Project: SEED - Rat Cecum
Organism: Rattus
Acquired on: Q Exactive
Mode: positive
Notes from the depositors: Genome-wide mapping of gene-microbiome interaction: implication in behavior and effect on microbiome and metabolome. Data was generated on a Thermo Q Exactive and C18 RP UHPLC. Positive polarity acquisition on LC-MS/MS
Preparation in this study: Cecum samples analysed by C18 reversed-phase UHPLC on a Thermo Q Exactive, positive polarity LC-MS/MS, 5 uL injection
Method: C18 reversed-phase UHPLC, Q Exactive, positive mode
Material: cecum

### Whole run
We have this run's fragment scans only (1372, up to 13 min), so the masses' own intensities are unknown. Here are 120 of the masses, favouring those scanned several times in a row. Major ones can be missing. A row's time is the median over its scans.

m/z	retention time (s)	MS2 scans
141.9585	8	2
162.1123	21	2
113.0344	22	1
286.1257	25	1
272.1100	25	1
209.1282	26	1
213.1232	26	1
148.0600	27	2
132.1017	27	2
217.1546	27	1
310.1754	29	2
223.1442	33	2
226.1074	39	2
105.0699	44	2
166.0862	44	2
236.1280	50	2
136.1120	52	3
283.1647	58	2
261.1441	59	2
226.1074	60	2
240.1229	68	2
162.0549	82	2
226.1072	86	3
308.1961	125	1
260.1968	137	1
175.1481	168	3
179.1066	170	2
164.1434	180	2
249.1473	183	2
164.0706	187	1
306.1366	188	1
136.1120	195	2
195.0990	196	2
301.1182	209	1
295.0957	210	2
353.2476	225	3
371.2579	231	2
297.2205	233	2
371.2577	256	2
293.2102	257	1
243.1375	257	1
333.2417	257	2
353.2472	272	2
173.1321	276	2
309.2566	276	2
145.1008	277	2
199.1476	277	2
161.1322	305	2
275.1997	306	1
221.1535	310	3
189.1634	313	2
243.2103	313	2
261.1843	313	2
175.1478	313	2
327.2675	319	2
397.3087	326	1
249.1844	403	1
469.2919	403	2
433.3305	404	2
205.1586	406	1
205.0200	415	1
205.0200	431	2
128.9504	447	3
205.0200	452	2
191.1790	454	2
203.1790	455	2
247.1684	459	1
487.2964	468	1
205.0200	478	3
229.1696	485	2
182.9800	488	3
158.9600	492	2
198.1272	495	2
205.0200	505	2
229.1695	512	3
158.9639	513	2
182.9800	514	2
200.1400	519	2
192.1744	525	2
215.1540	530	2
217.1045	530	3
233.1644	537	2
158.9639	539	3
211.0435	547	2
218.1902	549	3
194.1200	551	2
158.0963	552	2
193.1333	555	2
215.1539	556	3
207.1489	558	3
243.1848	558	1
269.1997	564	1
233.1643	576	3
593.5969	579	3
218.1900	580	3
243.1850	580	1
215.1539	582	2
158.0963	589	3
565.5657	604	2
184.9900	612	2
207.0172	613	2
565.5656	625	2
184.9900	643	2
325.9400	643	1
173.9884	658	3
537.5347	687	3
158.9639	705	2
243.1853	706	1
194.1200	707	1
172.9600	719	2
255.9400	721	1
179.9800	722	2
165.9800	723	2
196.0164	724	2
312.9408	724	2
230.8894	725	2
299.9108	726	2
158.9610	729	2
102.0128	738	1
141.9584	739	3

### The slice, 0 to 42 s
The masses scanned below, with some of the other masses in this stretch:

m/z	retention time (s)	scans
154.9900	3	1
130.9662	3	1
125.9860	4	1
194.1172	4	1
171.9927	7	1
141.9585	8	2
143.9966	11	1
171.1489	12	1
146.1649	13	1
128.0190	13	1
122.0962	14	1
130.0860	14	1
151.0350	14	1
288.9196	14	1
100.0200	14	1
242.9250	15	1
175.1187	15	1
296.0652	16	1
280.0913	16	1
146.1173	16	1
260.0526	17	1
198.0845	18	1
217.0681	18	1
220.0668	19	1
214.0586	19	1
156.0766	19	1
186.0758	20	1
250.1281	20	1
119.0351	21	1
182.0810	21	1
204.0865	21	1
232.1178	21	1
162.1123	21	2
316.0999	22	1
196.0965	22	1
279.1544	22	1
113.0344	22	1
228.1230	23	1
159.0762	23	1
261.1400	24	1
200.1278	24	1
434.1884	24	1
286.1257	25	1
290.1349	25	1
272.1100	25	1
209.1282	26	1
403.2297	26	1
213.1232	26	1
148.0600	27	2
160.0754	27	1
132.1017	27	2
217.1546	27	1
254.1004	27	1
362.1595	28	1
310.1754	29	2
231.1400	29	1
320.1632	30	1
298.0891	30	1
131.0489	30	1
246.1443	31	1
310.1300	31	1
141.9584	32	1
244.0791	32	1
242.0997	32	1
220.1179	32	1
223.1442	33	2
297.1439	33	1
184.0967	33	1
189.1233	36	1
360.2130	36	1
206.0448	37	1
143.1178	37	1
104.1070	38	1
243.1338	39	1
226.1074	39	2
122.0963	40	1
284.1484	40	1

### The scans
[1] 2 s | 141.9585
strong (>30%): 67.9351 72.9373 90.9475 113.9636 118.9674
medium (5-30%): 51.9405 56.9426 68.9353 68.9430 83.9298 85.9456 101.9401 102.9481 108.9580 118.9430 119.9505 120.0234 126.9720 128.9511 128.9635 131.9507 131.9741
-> Likely inorganic or metal-containing ion. Estimated probability 0.80.

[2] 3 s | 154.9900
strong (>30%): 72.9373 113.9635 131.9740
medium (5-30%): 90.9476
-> Likely inorganic or metal-containing ion. Estimated probability 0.80.

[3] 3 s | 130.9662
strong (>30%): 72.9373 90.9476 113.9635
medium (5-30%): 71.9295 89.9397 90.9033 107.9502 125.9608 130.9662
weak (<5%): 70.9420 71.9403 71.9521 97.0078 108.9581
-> Likely inorganic or metal-containing ion. Estimated probability 0.80.

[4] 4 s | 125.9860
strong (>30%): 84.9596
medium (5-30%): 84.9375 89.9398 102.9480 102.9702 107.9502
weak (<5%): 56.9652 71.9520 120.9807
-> Likely inorganic or metal-containing ion. Estimated probability 0.80.

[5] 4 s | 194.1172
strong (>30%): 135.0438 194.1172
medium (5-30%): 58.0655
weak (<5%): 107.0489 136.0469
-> Tentatively (4-carboxyphenyl)methyl-trimethylazanium, C[N+](C)(C)Cc1ccc(C(=O)O)cc1 (C11H16NO2, [M]+). Estimated probability 0.58.
Fragment ions:
- 194.1172 = precursor
- 135.0438 = C8H7O2+ loss of C3H9N
- 107.0489 = C7H7O+ loss of C4H9NO
- 58.0655 = C3H8N+
Candidates for C11H16NO2 [M]+, with the chance of each:
- (4-carboxyphenyl)methyl-trimethylazanium, C[N+](C)(C)Cc1ccc(C(=O)O)cc1, p=0.58
- (3-carboxyphenyl)methyl-trimethylazanium, C[N+](C)(C)Cc1cccc(C(=O)O)c1, p=0.06
- something else, p=0.36

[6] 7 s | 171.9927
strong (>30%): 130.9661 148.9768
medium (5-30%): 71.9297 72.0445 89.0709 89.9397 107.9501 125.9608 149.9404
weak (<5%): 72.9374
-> Likely inorganic or metal-containing ion. Estimated probability 0.80.

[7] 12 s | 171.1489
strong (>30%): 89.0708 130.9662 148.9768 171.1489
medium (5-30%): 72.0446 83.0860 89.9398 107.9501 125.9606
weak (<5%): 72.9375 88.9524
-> Ion formula probably C9H19N2O+. Much of the strong signal is not assigned to this ion.

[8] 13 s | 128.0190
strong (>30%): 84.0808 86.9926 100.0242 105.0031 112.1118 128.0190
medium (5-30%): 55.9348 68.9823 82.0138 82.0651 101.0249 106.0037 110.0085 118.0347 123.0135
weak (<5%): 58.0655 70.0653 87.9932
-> Likely magnesium adduct ion: MgC3H6NO3+. Estimated probability 0.86.

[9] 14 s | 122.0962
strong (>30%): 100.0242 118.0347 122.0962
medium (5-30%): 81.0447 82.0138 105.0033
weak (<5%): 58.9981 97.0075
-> Ion formula probably C8H12N+. Much of the strong signal is not assigned to this ion.

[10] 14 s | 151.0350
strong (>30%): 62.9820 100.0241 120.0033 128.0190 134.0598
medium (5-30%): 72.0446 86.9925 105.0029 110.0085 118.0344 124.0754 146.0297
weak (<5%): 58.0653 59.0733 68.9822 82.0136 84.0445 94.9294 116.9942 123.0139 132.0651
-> Likely magnesium adduct ion: MgC5H7N2O2+. This scan alone may not settle the call. Estimated probability 0.77.

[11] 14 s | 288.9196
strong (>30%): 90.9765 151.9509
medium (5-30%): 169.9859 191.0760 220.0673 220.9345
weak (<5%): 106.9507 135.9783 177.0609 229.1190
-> Likely inorganic or metal-containing ion. Estimated probability 0.80.

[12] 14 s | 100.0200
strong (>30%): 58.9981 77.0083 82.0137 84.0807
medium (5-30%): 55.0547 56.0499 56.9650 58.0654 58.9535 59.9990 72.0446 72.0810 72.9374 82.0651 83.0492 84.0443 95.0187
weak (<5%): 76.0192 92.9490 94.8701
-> No annotation.

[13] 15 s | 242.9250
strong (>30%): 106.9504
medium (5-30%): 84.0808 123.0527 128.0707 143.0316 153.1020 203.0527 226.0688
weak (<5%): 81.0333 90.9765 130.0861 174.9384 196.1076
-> Likely salt cluster ion: C3HO4F3Na2K+. Estimated probability 0.92.

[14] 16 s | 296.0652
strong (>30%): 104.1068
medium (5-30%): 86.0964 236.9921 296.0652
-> [M+K]+ of C8H20NO6P, probably Glycero-3-phosphocholine, C[N+](C)(C)CCOP(=O)([O-])OCC(O)CO. Estimated probability 0.87. Likely class: Glycerophospholipids.
Fragment ions:
- 296.0652 = precursor
- 236.9921 = C5H11KO6P+ from *CCOP(=O)([O-])OCC(O)CO
- 104.1068 = C5H14NO+ choline
- 86.0964 = C5H12N+
Candidates for C8H20NO6P [M+K]+, with the chance of each:
- Glycero-3-phosphocholine, C[N+](C)(C)CCOP(=O)([O-])OCC(O)CO, p=0.87
- something else, p=0.13

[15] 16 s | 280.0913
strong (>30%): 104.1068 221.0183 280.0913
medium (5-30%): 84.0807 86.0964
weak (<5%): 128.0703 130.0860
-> Elutes with scan 14, and the two masses fit one molecule, C8H20NO6P, as [M+K]+ there and [M+Na]+ here. Glycero-3-phosphocholine, C[N+](C)(C)CCOP(=O)([O-])OCC(O)CO; C8H20NO6P, [M+Na]+. No standard was run. Estimated probability 0.97. Likely class: Glycerophospholipids.
Fragment ions:
- 280.0913 = precursor
- 221.0183 = C5H11NaO6P+ from *CCOP(=O)([O-])OCC(O)CO
- 128.0703 = C6H10NO2+
- 104.1068 = C5H14NO+ choline
- 86.0964 = C5H12N+
- 84.0807 = C5H10N+
Candidates for C8H20NO6P [M+Na]+, with the chance of each:
- Glycero-3-phosphocholine, C[N+](C)(C)CCOP(=O)([O-])OCC(O)CO, p=0.97
- something else, p=0.03

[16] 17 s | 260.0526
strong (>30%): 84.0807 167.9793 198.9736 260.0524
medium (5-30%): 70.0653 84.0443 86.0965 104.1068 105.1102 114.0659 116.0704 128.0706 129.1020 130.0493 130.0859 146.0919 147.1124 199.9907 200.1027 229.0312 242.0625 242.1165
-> Ion formula probably C11H11NNaO5+. This ion alone may not settle the call.

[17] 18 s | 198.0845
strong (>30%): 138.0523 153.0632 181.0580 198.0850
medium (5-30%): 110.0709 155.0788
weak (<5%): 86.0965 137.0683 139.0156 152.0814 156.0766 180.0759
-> [M+Na]+, C6H13N3O3, N=C(O)NCCCC(N)C(=O)O, Citrulline [level 2].
Fragment ions:
- 198.0850 = precursor
- 181.0580 = C6H10N2NaO3+ loss of NH3
- 155.0788 = C5H12N2NaO2+ loss of HNCO
- 153.0632 = C5H10N2NaO2+ loss of CH3NO
- 138.0523 = C5H9NNaO2+ loss of CH4N2O
- 137.0683 = C5H10N2NaO+ loss of CH3NO2

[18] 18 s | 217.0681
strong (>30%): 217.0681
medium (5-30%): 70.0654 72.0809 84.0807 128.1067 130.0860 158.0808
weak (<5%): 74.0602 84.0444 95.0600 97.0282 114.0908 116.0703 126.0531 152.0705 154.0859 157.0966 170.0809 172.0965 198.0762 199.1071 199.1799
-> Low-mass fragments fit 152.0705 C8H10NO2+, 95.0600 C5H7N2+, 84.0444 C4H6NO+, 74.0602 C3H8NO+, 70.0654 C4H8N+. Commonly read as 70.0654 (proline immonium), though other structures fit.

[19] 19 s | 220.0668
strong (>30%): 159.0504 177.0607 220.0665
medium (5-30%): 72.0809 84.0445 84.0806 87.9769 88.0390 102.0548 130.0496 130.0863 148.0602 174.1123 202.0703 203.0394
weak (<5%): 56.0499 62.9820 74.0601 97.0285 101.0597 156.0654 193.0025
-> Comes out with scan 17, and the two masses fit one molecule, C6H13N3O3, as [M+Na]+ there and [M+2Na-H]+ here. Going by this scan only: Precursor loses NH3 to 203.0394, HNCO to 177.0607. Low-mass fragments fit 148.0602 C5H10NO4+.

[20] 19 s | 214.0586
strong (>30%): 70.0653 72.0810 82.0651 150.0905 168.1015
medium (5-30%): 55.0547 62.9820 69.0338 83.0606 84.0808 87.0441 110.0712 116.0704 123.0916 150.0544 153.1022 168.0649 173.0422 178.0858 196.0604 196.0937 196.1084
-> Appears at about the same time as scan 17, and the two masses fit one molecule, C6H13N3O3, as [M+Na]+ there and [M+K]+ here. That would make the ion C6H13KN3O3+.
Fragment ions:
- 116.0704 = C5H10NO2+ loss of CH3KN2O
- 110.0712 = C5H8N3+
- 87.0441 = C4H7O2+
- 84.0808 = C5H10N+
- 83.0606 = C4H7N2+
- 82.0651 = C5H8N+
- 72.0810 = C4H10N+
- 70.0653 = C4H8N+
- 69.0338 = C4H5O+
- 55.0547 = C4H7+
Candidates for C6H13N3O3 [M+K]+, with the chance of each:
- Citrulline, NC(=O)NCCCC(N)C(=O)O, p=0.18
- something else, p=0.82

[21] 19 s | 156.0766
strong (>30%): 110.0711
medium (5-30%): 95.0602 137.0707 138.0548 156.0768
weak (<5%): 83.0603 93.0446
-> [M+H]+ of C6H9N3O2, probably histidine, NC(Cc1c[nH]cn1)C(=O)O. Estimated probability 0.83. Likely class: Carboxylic acids and derivatives.
Fragment ions:
- 156.0768 = precursor
- 110.0711 = C5H8N3+ histidine immonium
- 95.0602 = C5H7N2+ loss of CH3NO2
Candidates for C6H9N3O2 [M+H]+, with the chance of each:
- histidine, NC(Cc1c[nH]cn1)C(=O)O, p=0.83
- something else, p=0.17

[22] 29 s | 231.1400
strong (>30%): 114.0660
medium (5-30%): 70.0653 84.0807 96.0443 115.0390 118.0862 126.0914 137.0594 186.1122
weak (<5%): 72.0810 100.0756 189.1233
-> No confident match or formula.

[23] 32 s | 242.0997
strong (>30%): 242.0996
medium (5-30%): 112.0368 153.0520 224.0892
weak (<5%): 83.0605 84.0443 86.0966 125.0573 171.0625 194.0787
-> Level 2: pantothenic acid | C9H17NO5 | [M+Na]+ | CC(C)(CO)C(O)C(=O)NCCC(=O)O. Compound class: Organic oxygen compounds > Organooxygen compounds.
Fragment ions:
- 242.0996 = precursor
- 224.0892 = C9H15NNaO4+ loss of H2O
- 194.0787 = C8H13NNaO3+ loss of CH4O2
- 171.0625 = C6H12NaO4+ loss of C3H5NO
- 153.0520 = C6H10NaO3+ loss of C3H7NO2
- 125.0573 = C5H10NaO2+
- 112.0368 = C3H7NNaO2+

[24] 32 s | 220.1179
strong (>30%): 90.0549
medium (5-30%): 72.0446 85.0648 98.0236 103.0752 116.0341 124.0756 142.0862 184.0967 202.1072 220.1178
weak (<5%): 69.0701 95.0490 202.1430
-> Comes out with scan 23, and the two masses fit one molecule, C9H17NO5, as [M+Na]+ there and [M+H]+ here. Neutral formula C9H17NO5 ([M+H]+); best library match pantothenic acid, SMILES CC(C)(CO)C(O)C(=O)NCCC(=O)O.
Fragment ions:
- 220.1178 = precursor
- 202.1072 = C9H16NO4+ loss of H2O
- 184.0967 = C9H14NO3+ loss of 2 H2O
- 142.0862 = C7H12NO2+ loss of C2H6O3
- 124.0756 = C7H10NO+
- 116.0341 = C4H6NO3+ from *C(=O)NCCC(=O)O
- 103.0752 = C5H11O2+ from *C(O)C(C)(C)CO
- 98.0236 = C4H4NO2+
- 95.0490 = C6H7O+
- 90.0549 = C3H8NO2+
- 85.0648 = C5H9O+
- 72.0446 = C3H6NO+
- 69.0701 = C5H9+

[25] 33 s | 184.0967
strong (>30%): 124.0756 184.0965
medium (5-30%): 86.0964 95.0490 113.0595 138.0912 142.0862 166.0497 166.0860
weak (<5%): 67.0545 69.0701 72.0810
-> The ion is C9H14NO3+. Estimated probability 1.00.
Fragment ions:
- 184.0965 = precursor
- 166.0860 = C9H12NO2+ loss of H2O
- 142.0862 = C7H12NO2+ loss of C2H2O
- 138.0912 = C8H12NO+ loss of CH2O2
- 124.0756 = C7H10NO+ loss of C2H4O2
- 113.0595 = C6H9O2+ loss of C3H5NO
- 95.0490 = C6H7O+ loss of C3H7NO2
- 86.0964 = C5H12N+ loss of C4H2O3

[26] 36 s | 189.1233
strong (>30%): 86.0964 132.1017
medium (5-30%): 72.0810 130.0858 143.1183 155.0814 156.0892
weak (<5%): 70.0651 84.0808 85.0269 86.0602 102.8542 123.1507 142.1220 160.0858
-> Likely formula C8H16N2O3 ([M+H]+, ion C8H17N2O3+). Estimated probability 0.95. Likely class: Carboxylic acids and derivatives.
Fragment ions:
- 155.0814 = C7H11N2O2+
- 143.1183 = C7H15N2O+ loss of CH2O2
- 132.1017 = C6H14NO2+ loss of C2H3NO
- 130.0858 = C6H12NO2+ loss of C2H5NO
- 86.0964 = C5H12N+
- 86.0602 = C4H8NO+
- 84.0808 = C5H10N+
- 72.0810 = C4H10N+
Candidates for C8H16N2O3 [M+H]+, with the chance of each:
- Gly-Ile, CCC(C)C(NC(=O)CN)C(=O)O, p=0.15
- Gly-Leu, CC(C)CC(NC(=O)CN)C(=O)O, p=0.12
- something else, p=0.73

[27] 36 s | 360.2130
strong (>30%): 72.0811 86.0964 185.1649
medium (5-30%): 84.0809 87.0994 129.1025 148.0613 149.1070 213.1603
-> Likely formula C16H29N3O6 ([M+H]+, ion C16H30N3O6+). Estimated probability 0.96. Likely class: Polypeptides.
Fragment ions:
- 213.1603 = C11H21N2O2+
- 185.1649 = C10H21N2O+
- 149.1070 = C9H13N2+
- 129.1025 = C6H13N2O+
- 86.0964 = C5H12N+
- 84.0809 = C5H10N+
- 72.0811 = C4H10N+
Candidates for C16H29N3O6 [M+H]+, with the chance of each:
- Ile-Val-Glu, CCC(C)C(N)C(=O)NC(C(=O)NC(CCC(=O)O)C(=O)O)C(C)C, p=0.48
- Leu-Val-Glu, CC(C)CC(N)C(=O)NC(C(=O)NC(CCC(=O)O)C(=O)O)C(C)C, p=0.06
- Val-Ile-Glu, CCC(C)C(NC(=O)C(N)C(C)C)C(=O)NC(CCC(=O)O)C(=O)O, p=0.04
- something else, p=0.42

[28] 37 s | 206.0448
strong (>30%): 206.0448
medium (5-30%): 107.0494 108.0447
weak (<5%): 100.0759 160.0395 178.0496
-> Ion formula probably C10H8NO4+. Estimated probability 0.76.
Fragment ions:
- 206.0448 = precursor
- 178.0496 = C9H8NO3+ loss of CO
- 160.0395 = C9H6NO2+ loss of CH2O2
- 108.0447 = C6H6NO+ loss of C4H2O3
- 107.0494 = C7H7O+ loss of C3HNO3

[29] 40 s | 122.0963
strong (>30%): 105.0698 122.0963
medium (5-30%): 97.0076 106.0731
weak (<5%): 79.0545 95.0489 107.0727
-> The ion is C8H12N+. Estimated probability 1.00. Likely class: Benzene and substituted derivatives.
Fragment ions:
- 122.0963 = precursor
- 105.0698 = C8H9+ loss of NH3

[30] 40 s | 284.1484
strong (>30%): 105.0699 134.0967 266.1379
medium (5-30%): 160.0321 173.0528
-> The ion is C14H22NO5+. Estimated probability 1.00.
Fragment ions:
- 266.1379 = C14H20NO4+ loss of H2O
- 134.0967 = C9H12N+
- 105.0699 = C8H9+

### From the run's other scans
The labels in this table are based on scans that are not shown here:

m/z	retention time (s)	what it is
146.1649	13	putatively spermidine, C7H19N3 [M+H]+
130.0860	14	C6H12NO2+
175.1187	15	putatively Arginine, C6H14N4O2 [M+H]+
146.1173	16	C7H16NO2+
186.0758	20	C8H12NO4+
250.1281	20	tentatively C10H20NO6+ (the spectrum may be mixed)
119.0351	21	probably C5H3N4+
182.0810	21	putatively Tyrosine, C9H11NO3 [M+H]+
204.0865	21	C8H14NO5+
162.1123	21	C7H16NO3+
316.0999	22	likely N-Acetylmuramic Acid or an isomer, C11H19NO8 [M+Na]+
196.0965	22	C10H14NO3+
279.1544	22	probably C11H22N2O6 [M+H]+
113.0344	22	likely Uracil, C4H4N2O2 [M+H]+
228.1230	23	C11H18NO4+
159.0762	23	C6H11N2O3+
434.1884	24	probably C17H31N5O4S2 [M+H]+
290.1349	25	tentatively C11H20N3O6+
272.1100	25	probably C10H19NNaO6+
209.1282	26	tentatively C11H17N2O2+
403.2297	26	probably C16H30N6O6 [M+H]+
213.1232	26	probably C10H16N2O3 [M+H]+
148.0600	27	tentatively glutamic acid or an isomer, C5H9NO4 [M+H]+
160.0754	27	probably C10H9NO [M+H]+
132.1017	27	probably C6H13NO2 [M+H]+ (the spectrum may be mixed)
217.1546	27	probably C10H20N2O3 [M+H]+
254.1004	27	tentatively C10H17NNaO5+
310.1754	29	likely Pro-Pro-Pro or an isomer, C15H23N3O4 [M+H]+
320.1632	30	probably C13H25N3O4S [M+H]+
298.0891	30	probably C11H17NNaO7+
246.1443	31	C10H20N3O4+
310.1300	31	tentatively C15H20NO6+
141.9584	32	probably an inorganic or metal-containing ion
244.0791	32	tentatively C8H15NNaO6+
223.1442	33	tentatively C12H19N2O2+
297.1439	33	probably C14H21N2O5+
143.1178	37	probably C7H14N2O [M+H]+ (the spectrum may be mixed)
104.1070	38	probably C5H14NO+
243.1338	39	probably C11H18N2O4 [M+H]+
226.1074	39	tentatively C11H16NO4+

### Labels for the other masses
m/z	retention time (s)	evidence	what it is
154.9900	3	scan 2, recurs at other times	probably an inorganic or metal-containing ion (perhaps background, or a peak's tail)
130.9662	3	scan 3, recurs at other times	probably an inorganic or metal-containing ion (perhaps background, or a peak's tail)
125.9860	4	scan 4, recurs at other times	probably an inorganic or metal-containing ion (perhaps background, or a peak's tail)
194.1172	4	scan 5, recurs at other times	tentatively (4-carboxyphenyl)methyl-trimethylazanium, C11H16NO2 [M]+, usually a lab contaminant (perhaps background, or a peak's tail)
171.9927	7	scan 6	probably an inorganic or metal-containing ion
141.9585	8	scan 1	probably an inorganic or metal-containing ion
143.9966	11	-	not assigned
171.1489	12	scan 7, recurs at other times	tentatively C9H19N2O+ (the spectrum may be mixed) (perhaps background, or a peak's tail)
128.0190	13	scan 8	probably a magnesium adduct ion
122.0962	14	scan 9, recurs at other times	tentatively C8H12N+ (the spectrum may be mixed) (perhaps background, or a peak's tail)
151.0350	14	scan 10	probably a magnesium adduct ion
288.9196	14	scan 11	probably an inorganic or metal-containing ion
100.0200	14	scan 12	not assigned
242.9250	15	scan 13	probably a salt cluster ion
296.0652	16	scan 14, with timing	probably [M+K]+ of the molecule that gives 280.0913 (Glycero-3-phosphocholine)
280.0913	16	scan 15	Glycero-3-phosphocholine, C8H20NO6P [M+Na]+
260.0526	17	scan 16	tentatively C11H11NNaO5+
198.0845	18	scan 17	putatively Citrulline, C6H13N3O3 [M+Na]+
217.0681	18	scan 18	not assigned
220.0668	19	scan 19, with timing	probably [M+2Na-H]+ of the molecule that gives 198.0845 (putatively Citrulline)
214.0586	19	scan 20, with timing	probably [M+K]+ of the molecule that gives 198.0845 (putatively Citrulline)
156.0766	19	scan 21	likely histidine, C6H9N3O2 [M+H]+
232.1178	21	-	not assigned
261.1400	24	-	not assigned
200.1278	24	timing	probably [M+H-NH3]+ of the molecule that gives 217.1546 (C10H20N2O3)
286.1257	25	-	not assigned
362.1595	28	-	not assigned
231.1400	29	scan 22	not assigned
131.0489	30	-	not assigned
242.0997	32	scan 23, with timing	probably [M+Na]+ of the molecule that gives 220.1179 (putatively pantothenic acid)
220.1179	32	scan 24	putatively pantothenic acid, C9H17NO5 [M+H]+
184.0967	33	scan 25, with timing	probably [M+H-2H2O]+ of the molecule that gives 220.1179 (putatively pantothenic acid)
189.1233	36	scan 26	probably C8H16N2O3 [M+H]+
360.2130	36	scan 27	probably C16H29N3O6 [M+H]+
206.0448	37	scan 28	tentatively C10H8NO4+
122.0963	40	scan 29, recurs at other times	C8H12N+ (perhaps background, or a peak's tail)
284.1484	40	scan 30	C14H22NO5+

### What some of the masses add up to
- At 16 s, 2 masses probably come from one molecule, Glycero-3-phosphocholine (C8H20NO6P): 280.0913 [M+Na]+ and 296.0652 [M+K]+.
- At 18 s, 3 masses probably come from one molecule, putatively Citrulline (C6H13N3O3): 198.0845 [M+Na]+, 214.0586 [M+K]+ and 220.0668 [M+2Na-H]+.
- At 27 s, 2 masses probably come from one molecule, C10H20N2O3: 217.1546 [M+H]+ and 200.1278 [M+H-NH3]+.
- At 32 s, 3 masses probably come from one molecule, putatively pantothenic acid (C9H17NO5): 220.1179 [M+H]+, 242.0997 [M+Na]+ and 184.0967 [M+H-2H2O]+.